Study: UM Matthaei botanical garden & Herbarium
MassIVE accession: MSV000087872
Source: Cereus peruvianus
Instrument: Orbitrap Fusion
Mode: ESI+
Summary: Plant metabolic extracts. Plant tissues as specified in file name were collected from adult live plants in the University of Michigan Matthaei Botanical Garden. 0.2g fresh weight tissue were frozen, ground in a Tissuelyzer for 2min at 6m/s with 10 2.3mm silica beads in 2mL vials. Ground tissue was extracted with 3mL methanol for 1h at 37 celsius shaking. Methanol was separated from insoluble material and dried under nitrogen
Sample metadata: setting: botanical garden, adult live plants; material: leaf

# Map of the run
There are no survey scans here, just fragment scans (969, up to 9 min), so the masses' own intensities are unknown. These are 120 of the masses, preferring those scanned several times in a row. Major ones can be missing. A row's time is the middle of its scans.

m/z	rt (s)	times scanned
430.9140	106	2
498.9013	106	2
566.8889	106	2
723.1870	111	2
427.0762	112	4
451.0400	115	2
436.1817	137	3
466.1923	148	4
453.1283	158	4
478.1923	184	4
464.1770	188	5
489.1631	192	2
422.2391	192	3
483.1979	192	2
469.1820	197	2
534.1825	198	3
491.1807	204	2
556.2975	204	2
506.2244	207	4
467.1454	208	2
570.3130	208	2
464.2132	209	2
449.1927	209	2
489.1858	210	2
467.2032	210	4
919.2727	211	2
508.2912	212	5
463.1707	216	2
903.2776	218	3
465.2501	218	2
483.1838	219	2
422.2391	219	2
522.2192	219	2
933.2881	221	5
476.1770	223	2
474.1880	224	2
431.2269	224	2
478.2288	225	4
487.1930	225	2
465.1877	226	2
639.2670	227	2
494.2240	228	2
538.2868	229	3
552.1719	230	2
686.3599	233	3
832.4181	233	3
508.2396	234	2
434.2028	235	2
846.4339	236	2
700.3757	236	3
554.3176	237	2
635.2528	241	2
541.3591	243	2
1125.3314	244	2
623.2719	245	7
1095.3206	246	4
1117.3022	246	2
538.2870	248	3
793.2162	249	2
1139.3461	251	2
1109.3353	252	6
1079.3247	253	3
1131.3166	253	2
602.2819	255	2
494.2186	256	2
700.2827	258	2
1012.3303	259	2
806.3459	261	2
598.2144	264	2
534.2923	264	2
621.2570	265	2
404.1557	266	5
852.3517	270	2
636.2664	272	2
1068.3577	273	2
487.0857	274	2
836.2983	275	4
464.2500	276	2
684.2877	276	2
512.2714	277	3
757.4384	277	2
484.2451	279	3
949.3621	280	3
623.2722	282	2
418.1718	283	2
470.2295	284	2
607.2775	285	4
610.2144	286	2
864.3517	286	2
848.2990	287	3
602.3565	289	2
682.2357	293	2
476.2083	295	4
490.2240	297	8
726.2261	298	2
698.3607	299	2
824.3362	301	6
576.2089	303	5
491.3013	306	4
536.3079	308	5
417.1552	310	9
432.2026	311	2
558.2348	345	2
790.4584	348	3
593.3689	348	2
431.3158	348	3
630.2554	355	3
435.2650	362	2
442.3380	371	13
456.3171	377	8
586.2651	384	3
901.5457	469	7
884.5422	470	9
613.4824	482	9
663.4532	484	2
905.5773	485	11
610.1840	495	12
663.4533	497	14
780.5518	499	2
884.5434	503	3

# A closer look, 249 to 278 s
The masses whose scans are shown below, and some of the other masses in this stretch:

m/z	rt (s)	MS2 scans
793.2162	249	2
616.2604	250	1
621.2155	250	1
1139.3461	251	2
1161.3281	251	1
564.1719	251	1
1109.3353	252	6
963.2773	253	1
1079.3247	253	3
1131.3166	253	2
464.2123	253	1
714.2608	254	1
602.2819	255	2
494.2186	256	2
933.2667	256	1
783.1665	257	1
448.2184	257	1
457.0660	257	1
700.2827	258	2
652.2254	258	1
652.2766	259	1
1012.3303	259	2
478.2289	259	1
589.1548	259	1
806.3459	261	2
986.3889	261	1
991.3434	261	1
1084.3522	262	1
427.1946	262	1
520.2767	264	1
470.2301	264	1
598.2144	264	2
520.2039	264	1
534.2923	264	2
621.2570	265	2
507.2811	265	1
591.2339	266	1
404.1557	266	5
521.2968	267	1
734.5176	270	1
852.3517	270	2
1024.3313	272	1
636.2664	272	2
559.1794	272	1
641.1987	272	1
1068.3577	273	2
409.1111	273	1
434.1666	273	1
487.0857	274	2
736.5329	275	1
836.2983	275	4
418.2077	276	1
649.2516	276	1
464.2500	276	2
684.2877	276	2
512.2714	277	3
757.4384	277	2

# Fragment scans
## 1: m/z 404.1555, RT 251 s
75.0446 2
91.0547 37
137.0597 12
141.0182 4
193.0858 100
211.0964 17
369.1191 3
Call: Likely formula C17H22O10 ([M+NH4]+, ion C17H26NO10+). (p = 1.00). Likely class: Organooxygen compounds.
Possible structures for C17H22O10 [M+NH4]+ (probability):
- O=C(Cc1ccccc1)OCC(CO)OC1OC(C(=O)O)C(O)C(O)C1O (in silico), p=0.07
- O=C(Cc1ccccc1)OCC(O)COC1OC(C(=O)O)C(O)C(O)C1O (in silico), p=0.04
- none of these, p=0.89
Peak formulas, by exact mass:
- 91.0547 = C7H7+
- 137.0597 = C8H9O2+
- 193.0858 = C11H13O3+
- 211.0964 = C11H15O4+

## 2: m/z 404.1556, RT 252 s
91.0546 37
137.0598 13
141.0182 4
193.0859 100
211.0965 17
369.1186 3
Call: Likely formula C17H22O10 ([M+NH4]+, ion C17H26NO10+). (p = 1.00). Likely class: Organooxygen compounds.
Possible structures for C17H22O10 [M+NH4]+ (probability):
- O=C(Cc1ccccc1)OCC(CO)OC1OC(C(=O)O)C(O)C(O)C1O (in silico), p=0.07
- O=C(Cc1ccccc1)OCC(O)COC1OC(C(=O)O)C(O)C(O)C1O (in silico), p=0.04
- none of these, p=0.89
Peak formulas, by exact mass:
- 91.0546 = C7H7+
- 137.0598 = C8H9O2+
- 193.0859 = C11H13O3+
- 211.0965 = C11H15O4+

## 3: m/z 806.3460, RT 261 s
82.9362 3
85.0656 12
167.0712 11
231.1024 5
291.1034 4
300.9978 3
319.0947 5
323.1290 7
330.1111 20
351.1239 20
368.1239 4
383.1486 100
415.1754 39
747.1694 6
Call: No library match. No confident formula. Small ions: 167.0712 C9H11O3+, 85.0656 C5H9O+.

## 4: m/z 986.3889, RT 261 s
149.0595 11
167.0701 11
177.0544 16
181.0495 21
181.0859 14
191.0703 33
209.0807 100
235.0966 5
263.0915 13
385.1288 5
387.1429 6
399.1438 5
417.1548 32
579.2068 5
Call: Likely formula C45H60O23 ([M+NH4]+, ion C45H64NO23+). (p = 0.92). Likely class: Lignan glycosides.
Peak formulas, by exact mass:
- 149.0595 = C9H9O2+
- 167.0701 = C9H11O3+
- 177.0544 = C10H9O3+
- 181.0495 = C9H9O4+
- 181.0859 = C10H13O3+
- 191.0703 = C11H11O3+
- 209.0807 = C11H13O4+
- 235.0966 = C13H15O4+
- 263.0915 = C14H15O5+
- 385.1288 = C21H21O7+
- 387.1429 = C21H23O7+
- 399.1438 = C22H23O7+
- 417.1548 = C22H25O8+
- 579.2068 = C28H35O13+

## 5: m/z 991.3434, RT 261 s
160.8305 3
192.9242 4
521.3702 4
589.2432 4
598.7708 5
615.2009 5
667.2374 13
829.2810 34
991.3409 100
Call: Elutes with scan 4, and the two masses fit one molecule, C45H60O23, as [M+NH4]+ there and [M+Na]+ here. The ion is then C45H60NaO23+.
Peak formulas, by exact mass:
- 615.2009 = C20H39O21+
- 667.2374 = C33H40NaO13+
- 829.2810 = C37H49O21+
- 991.3409 = precursor

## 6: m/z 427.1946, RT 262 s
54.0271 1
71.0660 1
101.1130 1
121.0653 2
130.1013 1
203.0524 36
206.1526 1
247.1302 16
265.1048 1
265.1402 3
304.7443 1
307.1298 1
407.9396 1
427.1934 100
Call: The ion is C19H32NaO9+. (p = 0.99).
Peak formulas, by exact mass:
- 121.0653 = C8H9O+
- 203.0524 = C6H12NaO6+
- 247.1302 = C13H20NaO3+
- 265.1048 = C12H18NaO5+
- 265.1402 = C13H22NaO4+
- 427.1934 = precursor

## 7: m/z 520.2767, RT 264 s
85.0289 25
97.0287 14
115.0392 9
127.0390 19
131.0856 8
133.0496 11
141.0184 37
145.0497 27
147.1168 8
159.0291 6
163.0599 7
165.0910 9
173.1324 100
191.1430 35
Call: Likely formula C24H38O11 ([M+NH4]+, ion C24H42NO11+). (p = 0.94). Likely class: Fatty Acyls.
Peak formulas, by exact mass:
- 85.0289 = C4H5O2+
- 97.0287 = C5H5O2+
- 115.0392 = C5H7O3+
- 127.0390 = C6H7O3+
- 131.0856 = C10H11+
- 133.0496 = C5H9O4+
- 141.0184 = C6H5O4+
- 145.0497 = C6H9O4+
- 147.1168 = C11H15+
- 159.0291 = C6H7O5+
- 163.0599 = C6H11O5+
- 165.0910 = C10H13O2+
- 173.1324 = C13H17+
- 191.1430 = C13H19O+

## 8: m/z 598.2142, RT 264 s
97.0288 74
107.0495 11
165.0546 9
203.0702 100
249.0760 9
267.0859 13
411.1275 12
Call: Likely formula C27H32O14 ([M+NH4]+, ion C27H36NO14+). (p = 0.99).
Peak formulas, by exact mass:
- 97.0288 = C5H5O2+
- 107.0495 = C7H7O+
- 165.0546 = C9H9O3+
- 203.0702 = C12H11O3+
- 249.0760 = C13H13O5+
- 267.0859 = C13H15O6+
- 411.1275 = C19H23O10+

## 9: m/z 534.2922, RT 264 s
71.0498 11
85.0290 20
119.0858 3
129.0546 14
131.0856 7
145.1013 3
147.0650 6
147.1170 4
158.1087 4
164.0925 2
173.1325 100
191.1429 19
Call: Likely formula C25H40O11 ([M+NH4]+, ion C25H44NO11+). (p = 0.97).
Peak formulas, by exact mass:
- 71.0498 = C4H7O+
- 85.0290 = C4H5O2+
- 129.0546 = C6H9O3+
- 131.0856 = C10H11+
- 147.0650 = C6H11O4+
- 147.1170 = C11H15+
- 173.1325 = C13H17+
- 191.1429 = C13H19O+

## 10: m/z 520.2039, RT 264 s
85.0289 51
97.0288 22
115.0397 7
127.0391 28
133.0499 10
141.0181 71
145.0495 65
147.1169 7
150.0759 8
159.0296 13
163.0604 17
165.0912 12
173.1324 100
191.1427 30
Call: Likely formula C22H30O13 ([M+NH4]+, ion C22H34NO13+). (p = 0.95). Likely class: Organooxygen compounds.
Peak formulas, by exact mass:
- 85.0289 = C4H5O2+
- 97.0288 = C5H5O2+
- 115.0397 = C5H7O3+
- 127.0391 = C6H7O3+
- 133.0499 = C5H9O4+
- 141.0181 = C6H5O4+
- 145.0495 = C6H9O4+
- 147.1169 = C11H15+
- 150.0759 = C5H12NO4+
- 159.0296 = C6H7O5+
- 163.0604 = C6H11O5+
- 165.0912 = C10H13O2+
- 173.1324 = C13H17+
- 191.1427 = C13H19O+

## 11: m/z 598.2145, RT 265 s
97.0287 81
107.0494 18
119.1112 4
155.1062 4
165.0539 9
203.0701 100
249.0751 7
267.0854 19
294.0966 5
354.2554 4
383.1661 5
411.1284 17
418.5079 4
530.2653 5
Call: Likely formula C27H32O14 ([M+NH4]+, ion C27H36NO14+). (p = 0.98).
Peak formulas, by exact mass:
- 97.0287 = C5H5O2+
- 107.0494 = C7H7O+
- 155.1062 = C9H15O2+
- 165.0539 = C9H9O3+
- 203.0701 = C12H11O3+
- 249.0751 = C13H13O5+
- 267.0854 = C13H15O6+
- 294.0966 = C14H16NO6+
- 383.1661 = C26H23O3+
- 411.1284 = C19H23O10+

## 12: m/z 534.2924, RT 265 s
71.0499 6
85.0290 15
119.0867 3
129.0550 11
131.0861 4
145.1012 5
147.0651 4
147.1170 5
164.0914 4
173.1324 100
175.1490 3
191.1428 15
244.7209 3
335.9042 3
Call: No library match. Tentative formulas, best first: C25H44NO11+ 0.48. Small ions: 173.1324 C13H17+, 129.0550 C6H9O3+, 85.0290 C4H5O2+, 71.0499 C4H7O+.

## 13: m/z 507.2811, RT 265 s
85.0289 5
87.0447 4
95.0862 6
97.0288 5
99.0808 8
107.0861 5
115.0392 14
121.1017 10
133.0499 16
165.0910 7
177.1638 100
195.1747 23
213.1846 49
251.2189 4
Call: Likely formula C24H42O11 ([M+H]+, ion C24H43O11+). (p = 0.85). Likely class: Prenol lipids.
Peak formulas, by exact mass:
- 85.0289 = C4H5O2+
- 87.0447 = C4H7O2+
- 95.0862 = C7H11+
- 97.0288 = C5H5O2+
- 99.0808 = C6H11O+
- 107.0861 = C8H11+
- 115.0392 = C5H7O3+
- 121.1017 = C9H13+
- 133.0499 = C5H9O4+
- 165.0910 = C10H13O2+
- 177.1638 = C13H21+
- 195.1747 = C13H23O+
- 213.1846 = C13H25O2+

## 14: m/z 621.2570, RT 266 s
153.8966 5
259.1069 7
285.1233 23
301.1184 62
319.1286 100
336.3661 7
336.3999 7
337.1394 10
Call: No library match. Tentative formulas, best first: C30H42N2O10P+ 0.58; C35H38N2NaO7+ 0.09. Under C30H42N2O10P+: peaks explained: 337.1394 C16H21N2O6+, 319.1286 C16H19N2O5+, 301.1184 C16H17N2O4+, 285.1233 C16H17N2O3+.

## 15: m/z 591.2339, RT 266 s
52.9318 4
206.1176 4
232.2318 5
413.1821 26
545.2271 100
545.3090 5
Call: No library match. Tentative formulas, best first: C32H35N2O9+ 0.46. Precursor loses CH2O2 to 545.2271.

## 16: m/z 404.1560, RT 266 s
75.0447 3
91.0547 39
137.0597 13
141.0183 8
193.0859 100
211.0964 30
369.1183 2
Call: Likely formula C17H22O10 ([M+NH4]+, ion C17H26NO10+). (p = 1.00). Likely class: Organooxygen compounds.
Possible structures for C17H22O10 [M+NH4]+ (probability):
- O=C(Cc1ccccc1)OCC(CO)OC1OC(C(=O)O)C(O)C(O)C1O (in silico), p=0.07
- O=C(Cc1ccccc1)OCC(O)COC1OC(C(=O)O)C(O)C(O)C1O (in silico), p=0.04
- none of these, p=0.89
Peak formulas, by exact mass:
- 91.0547 = C7H7+
- 137.0597 = C8H9O2+
- 141.0183 = C6H5O4+
- 193.0859 = C11H13O3+
- 211.0964 = C11H15O4+

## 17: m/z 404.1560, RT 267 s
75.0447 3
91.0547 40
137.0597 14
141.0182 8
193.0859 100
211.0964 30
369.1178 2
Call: Likely formula C17H22O10 ([M+NH4]+, ion C17H26NO10+). (p = 1.00). Likely class: Organooxygen compounds.
Possible structures for C17H22O10 [M+NH4]+ (probability):
- O=C(Cc1ccccc1)OCC(CO)OC1OC(C(=O)O)C(O)C(O)C1O (in silico), p=0.07
- O=C(Cc1ccccc1)OCC(O)COC1OC(C(=O)O)C(O)C(O)C1O (in silico), p=0.04
- none of these, p=0.89
Peak formulas, by exact mass:
- 91.0547 = C7H7+
- 137.0597 = C8H9O2+
- 141.0182 = C6H5O4+
- 193.0859 = C11H13O3+
- 211.0964 = C11H15O4+

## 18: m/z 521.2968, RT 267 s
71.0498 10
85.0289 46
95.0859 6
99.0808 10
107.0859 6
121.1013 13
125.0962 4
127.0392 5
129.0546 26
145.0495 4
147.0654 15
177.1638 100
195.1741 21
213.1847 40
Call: Tentative composition C25H45O11+. (p = 0.79).
Peak formulas, by exact mass:
- 71.0498 = C4H7O+
- 85.0289 = C4H5O2+
- 95.0859 = C7H11+
- 99.0808 = C6H11O+
- 107.0859 = C8H11+
- 121.1013 = C9H13+
- 127.0392 = C6H7O3+
- 129.0546 = C6H9O3+
- 147.0654 = C6H11O4+
- 177.1638 = C13H21+
- 195.1741 = C13H23O+
- 213.1847 = C13H25O2+

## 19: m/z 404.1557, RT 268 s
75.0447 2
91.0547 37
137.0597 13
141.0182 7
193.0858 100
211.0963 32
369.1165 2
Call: Likely formula C17H22O10 ([M+NH4]+, ion C17H26NO10+). (p = 1.00). Likely class: Organooxygen compounds.
Possible structures for C17H22O10 [M+NH4]+ (probability):
- O=C(Cc1ccccc1)OCC(CO)OC1OC(C(=O)O)C(O)C(O)C1O (in silico), p=0.07
- O=C(Cc1ccccc1)OCC(O)COC1OC(C(=O)O)C(O)C(O)C1O (in silico), p=0.04
- none of these, p=0.89
Peak formulas, by exact mass:
- 91.0547 = C7H7+
- 137.0597 = C8H9O2+
- 141.0182 = C6H5O4+
- 193.0858 = C11H13O3+
- 211.0963 = C11H15O4+

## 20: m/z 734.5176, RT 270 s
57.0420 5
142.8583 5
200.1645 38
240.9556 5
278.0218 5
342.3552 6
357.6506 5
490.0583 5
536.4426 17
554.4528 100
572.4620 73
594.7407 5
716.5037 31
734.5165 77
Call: A weak lead: HexCer 34:3;O3, C40H73NO9, [M+Na]+. (p = 0.51).
Peak formulas, by exact mass:
- 200.1645 = C11H22NO2+
- 536.4426 = C34H59NNaO2+
- 734.5165 = precursor

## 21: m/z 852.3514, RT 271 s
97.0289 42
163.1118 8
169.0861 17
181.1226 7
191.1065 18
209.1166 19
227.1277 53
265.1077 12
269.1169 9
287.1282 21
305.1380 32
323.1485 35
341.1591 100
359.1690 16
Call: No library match. No confident formula. Small ions: 97.0289 C5H5O2+.

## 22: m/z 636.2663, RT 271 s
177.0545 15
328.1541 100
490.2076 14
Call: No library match. Tentative formulas, best first: C31H42NO13+ 0.50. Precursor loses C6H10O4 to 490.2076.

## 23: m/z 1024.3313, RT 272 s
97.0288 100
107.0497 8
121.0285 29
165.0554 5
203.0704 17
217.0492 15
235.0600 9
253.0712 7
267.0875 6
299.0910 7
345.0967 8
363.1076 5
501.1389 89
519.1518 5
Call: Tentative composition C46H58NO25+. Another ion of the same compound would help confirm this. (p = 0.71).
Peak formulas, by exact mass:
- 97.0288 = C5H5O2+
- 107.0497 = C7H7O+
- 121.0285 = C7H5O2+
- 165.0554 = C9H9O3+
- 203.0704 = C12H11O3+
- 217.0492 = C12H9O4+
- 235.0600 = C12H11O5+
- 253.0712 = C12H13O6+
- 267.0875 = C13H15O6+
- 299.0910 = C17H15O5+
- 345.0967 = C18H17O7+
- 363.1076 = C18H19O8+
- 501.1389 = C25H25O11+
- 519.1518 = C25H27O12+

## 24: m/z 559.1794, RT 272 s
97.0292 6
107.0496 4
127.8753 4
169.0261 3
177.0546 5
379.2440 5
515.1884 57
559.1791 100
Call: Tentative composition C26H32NaO12+. (p = 0.86).
Peak formulas, by exact mass:
- 97.0292 = C5H5O2+
- 107.0496 = C7H7O+
- 169.0261 = C9H6NaO2+
- 177.0546 = C10H9O3+
- 515.1884 = C25H32NaO10+
- 559.1791 = precursor

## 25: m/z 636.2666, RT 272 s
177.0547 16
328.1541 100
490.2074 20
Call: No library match. Tentative formulas, best first: C31H42NO13+ 0.43. Precursor loses C6H10O4 to 490.2074.

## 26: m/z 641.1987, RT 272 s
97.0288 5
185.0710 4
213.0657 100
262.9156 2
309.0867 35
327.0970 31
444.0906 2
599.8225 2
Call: Tentative composition C29H35O16+. The selected precursor is its M+2 isotope peak.

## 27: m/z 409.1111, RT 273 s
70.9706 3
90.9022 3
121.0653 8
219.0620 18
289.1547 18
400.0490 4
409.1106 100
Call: Tentative composition C17H22NaO10+. A better scan would help confirm this.

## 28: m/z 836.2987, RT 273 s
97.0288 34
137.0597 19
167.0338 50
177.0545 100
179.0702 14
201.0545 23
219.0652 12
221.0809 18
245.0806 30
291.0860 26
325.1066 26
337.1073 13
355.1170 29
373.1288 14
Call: Likely formula C39H46O19 ([M+NH4]+, ion C39H50NO19+). (p = 0.82).
Peak formulas, by exact mass:
- 97.0288 = C5H5O2+
- 137.0597 = C8H9O2+
- 167.0338 = C8H7O4+
- 177.0545 = C10H9O3+
- 179.0702 = C10H11O3+
- 201.0545 = C12H9O3+
- 219.0652 = C12H11O4+
- 221.0809 = C12H13O4+
- 245.0806 = C14H13O4+
- 291.0860 = C15H15O6+
- 325.1066 = C19H17O5+
- 337.1073 = C20H17O5+
- 355.1170 = C20H19O6+
- 373.1288 = C20H21O7+

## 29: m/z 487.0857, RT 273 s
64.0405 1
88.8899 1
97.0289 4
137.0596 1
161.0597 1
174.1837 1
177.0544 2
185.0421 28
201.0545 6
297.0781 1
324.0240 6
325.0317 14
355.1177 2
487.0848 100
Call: Tentatively Hyperoside, O=c1c(OC2OC(CO)C(O)C(O)C2O)c(-c2ccc(O)c(O)c2)oc2cc(O)cc(O)c12 or a related isomer (C21H20O12, [M+Na]+). (p = 0.63). Likely class: Flavonoids.
Peak formulas, by exact mass:
- 97.0289 = C5H5O2+
- 177.0544 = C10H9O3+
- 185.0421 = C6H10NaO5+
- 201.0545 = C12H9O3+
- 324.0240 = C15H9NaO7+•
- 325.0317 = C15H10NaO7+
- 487.0848 = precursor

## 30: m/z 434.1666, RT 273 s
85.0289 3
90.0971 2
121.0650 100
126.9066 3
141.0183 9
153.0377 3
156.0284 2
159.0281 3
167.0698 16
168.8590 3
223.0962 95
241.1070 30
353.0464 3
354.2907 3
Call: Likely formula C18H24O11 ([M+NH4]+, ion C18H28NO11+). (p = 0.99). Likely class: Organooxygen compounds.
Peak formulas, by exact mass:
- 121.0650 = C8H9O+
- 141.0183 = C6H5O4+
- 167.0698 = C9H11O3+
- 223.0962 = C12H15O4+
- 241.1070 = C12H17O5+

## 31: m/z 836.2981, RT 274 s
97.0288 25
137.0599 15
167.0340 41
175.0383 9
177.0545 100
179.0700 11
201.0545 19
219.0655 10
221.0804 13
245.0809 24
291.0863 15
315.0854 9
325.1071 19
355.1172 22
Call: Likely formula C39H46O19 ([M+NH4]+, ion C39H50NO19+). (p = 0.82).
Peak formulas, by exact mass:
- 97.0288 = C5H5O2+
- 137.0599 = C8H9O2+
- 167.0340 = C8H7O4+
- 175.0383 = C10H7O3+
- 177.0545 = C10H9O3+
- 179.0700 = C10H11O3+
- 201.0545 = C12H9O3+
- 219.0655 = C12H11O4+
- 221.0804 = C12H13O4+
- 245.0809 = C14H13O4+
- 291.0863 = C15H15O6+
- 315.0854 = C17H15O6+
- 325.1071 = C19H17O5+
- 355.1172 = C20H19O6+

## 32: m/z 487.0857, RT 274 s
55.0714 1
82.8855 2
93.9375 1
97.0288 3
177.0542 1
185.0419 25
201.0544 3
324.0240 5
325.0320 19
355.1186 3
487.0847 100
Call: Tentatively Hyperoside, O=c1c(OC2OC(CO)C(O)C(O)C2O)c(-c2ccc(O)c(O)c2)oc2cc(O)cc(O)c12 or a related isomer (C21H20O12, [M+Na]+). (p = 0.64). Likely class: Flavonoids.
Peak formulas, by exact mass:
- 97.0288 = C5H5O2+
- 177.0542 = C10H9O3+
- 185.0419 = C6H10NaO5+
- 201.0544 = C12H9O3+
- 324.0240 = C15H9NaO7+•
- 325.0320 = C15H10NaO7+
- 487.0847 = precursor

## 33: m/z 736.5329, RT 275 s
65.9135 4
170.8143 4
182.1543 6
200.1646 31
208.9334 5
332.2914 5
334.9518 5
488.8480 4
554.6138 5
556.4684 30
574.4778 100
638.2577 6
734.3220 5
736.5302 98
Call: Tentative composition C40H75NNaO9+.

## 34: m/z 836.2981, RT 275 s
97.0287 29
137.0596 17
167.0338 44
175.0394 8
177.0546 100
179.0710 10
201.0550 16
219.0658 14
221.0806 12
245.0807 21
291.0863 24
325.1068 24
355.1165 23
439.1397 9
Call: Likely formula C39H46O19 ([M+NH4]+, ion C39H50NO19+). (p = 0.82).
Peak formulas, by exact mass:
- 97.0287 = C5H5O2+
- 137.0596 = C8H9O2+
- 167.0338 = C8H7O4+
- 175.0394 = C10H7O3+
- 177.0546 = C10H9O3+
- 179.0710 = C10H11O3+
- 201.0550 = C12H9O3+
- 219.0658 = C12H11O4+
- 221.0806 = C12H13O4+
- 245.0807 = C14H13O4+
- 291.0863 = C15H15O6+
- 325.1068 = C19H17O5+
- 355.1165 = C20H19O6+
- 439.1397 = C24H23O8+

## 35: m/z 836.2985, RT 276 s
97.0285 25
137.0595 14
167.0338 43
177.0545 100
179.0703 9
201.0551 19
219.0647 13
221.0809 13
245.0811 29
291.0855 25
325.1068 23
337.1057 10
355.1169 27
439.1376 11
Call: Likely formula C39H46O19 ([M+NH4]+, ion C39H50NO19+). (p = 0.82).
Peak formulas, by exact mass:
- 97.0285 = C5H5O2+
- 137.0595 = C8H9O2+
- 167.0338 = C8H7O4+
- 177.0545 = C10H9O3+
- 179.0703 = C10H11O3+
- 201.0551 = C12H9O3+
- 219.0647 = C12H11O4+
- 221.0809 = C12H13O4+
- 245.0811 = C14H13O4+
- 291.0855 = C15H15O6+
- 325.1068 = C19H17O5+
- 337.1057 = C20H17O5+
- 355.1169 = C20H19O6+
- 439.1376 = C24H23O8+

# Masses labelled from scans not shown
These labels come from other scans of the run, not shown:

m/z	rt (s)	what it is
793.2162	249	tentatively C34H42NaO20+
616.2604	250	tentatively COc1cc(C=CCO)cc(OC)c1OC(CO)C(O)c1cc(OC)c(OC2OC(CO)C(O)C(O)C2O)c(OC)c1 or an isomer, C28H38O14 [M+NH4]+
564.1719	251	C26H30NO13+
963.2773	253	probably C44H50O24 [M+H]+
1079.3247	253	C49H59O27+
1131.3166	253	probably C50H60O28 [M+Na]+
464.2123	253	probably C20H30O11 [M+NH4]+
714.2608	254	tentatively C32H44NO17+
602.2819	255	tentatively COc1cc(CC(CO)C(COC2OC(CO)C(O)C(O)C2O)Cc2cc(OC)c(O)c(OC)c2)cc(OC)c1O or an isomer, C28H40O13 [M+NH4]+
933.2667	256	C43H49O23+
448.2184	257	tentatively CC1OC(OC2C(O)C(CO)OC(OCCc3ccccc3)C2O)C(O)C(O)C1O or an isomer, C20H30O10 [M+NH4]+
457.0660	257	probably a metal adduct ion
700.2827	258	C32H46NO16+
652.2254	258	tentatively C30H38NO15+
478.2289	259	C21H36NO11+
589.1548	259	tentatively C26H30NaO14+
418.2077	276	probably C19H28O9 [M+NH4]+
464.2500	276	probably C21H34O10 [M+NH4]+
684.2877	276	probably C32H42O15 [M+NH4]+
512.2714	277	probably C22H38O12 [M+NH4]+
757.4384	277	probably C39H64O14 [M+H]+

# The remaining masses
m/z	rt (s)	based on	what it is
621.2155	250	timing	probably [M+Na]+ of the molecule that gives 616.2604 (C28H38O14)
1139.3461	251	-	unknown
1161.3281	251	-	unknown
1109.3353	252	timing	probably [M+H]+ of the molecule that gives 1131.3166 (C50H60O28)
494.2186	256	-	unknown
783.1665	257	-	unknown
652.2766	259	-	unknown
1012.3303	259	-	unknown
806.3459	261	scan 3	unknown
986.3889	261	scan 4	probably C45H60O23 [M+NH4]+
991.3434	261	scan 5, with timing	probably [M+Na]+ of the molecule that gives 986.3889 (C45H60O23)
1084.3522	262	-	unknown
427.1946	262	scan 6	C19H32NaO9+
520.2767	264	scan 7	probably C24H38O11 [M+NH4]+
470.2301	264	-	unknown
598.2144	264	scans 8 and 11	probably C27H32O14 [M+NH4]+
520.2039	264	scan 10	probably C22H30O13 [M+NH4]+
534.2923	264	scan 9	probably C25H40O11 [M+NH4]+
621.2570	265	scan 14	unknown
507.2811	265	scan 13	probably C24H42O11 [M+H]+
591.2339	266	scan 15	unknown
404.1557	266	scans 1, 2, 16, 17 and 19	probably C17H22O10 [M+NH4]+
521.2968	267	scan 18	tentatively C25H45O11+
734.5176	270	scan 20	tentatively HexCer 34:3;O3, C40H73NO9 [M+Na]+
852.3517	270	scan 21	unknown
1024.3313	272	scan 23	tentatively C46H58NO25+
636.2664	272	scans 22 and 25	unknown
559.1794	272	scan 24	tentatively C26H32NaO12+
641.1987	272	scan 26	perhaps an isotope peak of C29H35O16+
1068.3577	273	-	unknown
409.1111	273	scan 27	tentatively C17H22NaO10+
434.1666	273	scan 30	probably C18H24O11 [M+NH4]+
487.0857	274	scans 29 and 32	tentatively Hyperoside or an isomer, C21H20O12 [M+Na]+
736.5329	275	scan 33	tentatively C40H75NNaO9+
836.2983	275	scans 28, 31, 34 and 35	probably C39H46O19 [M+NH4]+
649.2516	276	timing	probably [M+H-H2O]+ of the molecule that gives 684.2877 (C32H42O15)

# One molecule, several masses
- At 250 s, 2 masses probably come from one molecule, tentatively COc1cc(C=CCO)cc(OC)c1OC(CO)C(O)c1cc(OC)c(OC2OC(CO)C(O)C(O)C2O)c(OC)c1 or an isomer (C28H38O14): 616.2604 [M+NH4]+ and 621.2155 [M+Na]+.
- At 253 s, 2 masses probably come from one molecule, C50H60O28: 1131.3166 [M+Na]+ and 1109.3353 [M+H]+.
- At 261 s, 2 masses probably come from one molecule, C45H60O23: 986.3889 [M+NH4]+ and 991.3434 [M+Na]+.
- At 276 s, 2 masses probably come from one molecule, C32H42O15: 684.2877 [M+NH4]+ and 649.2516 [M+H-H2O]+.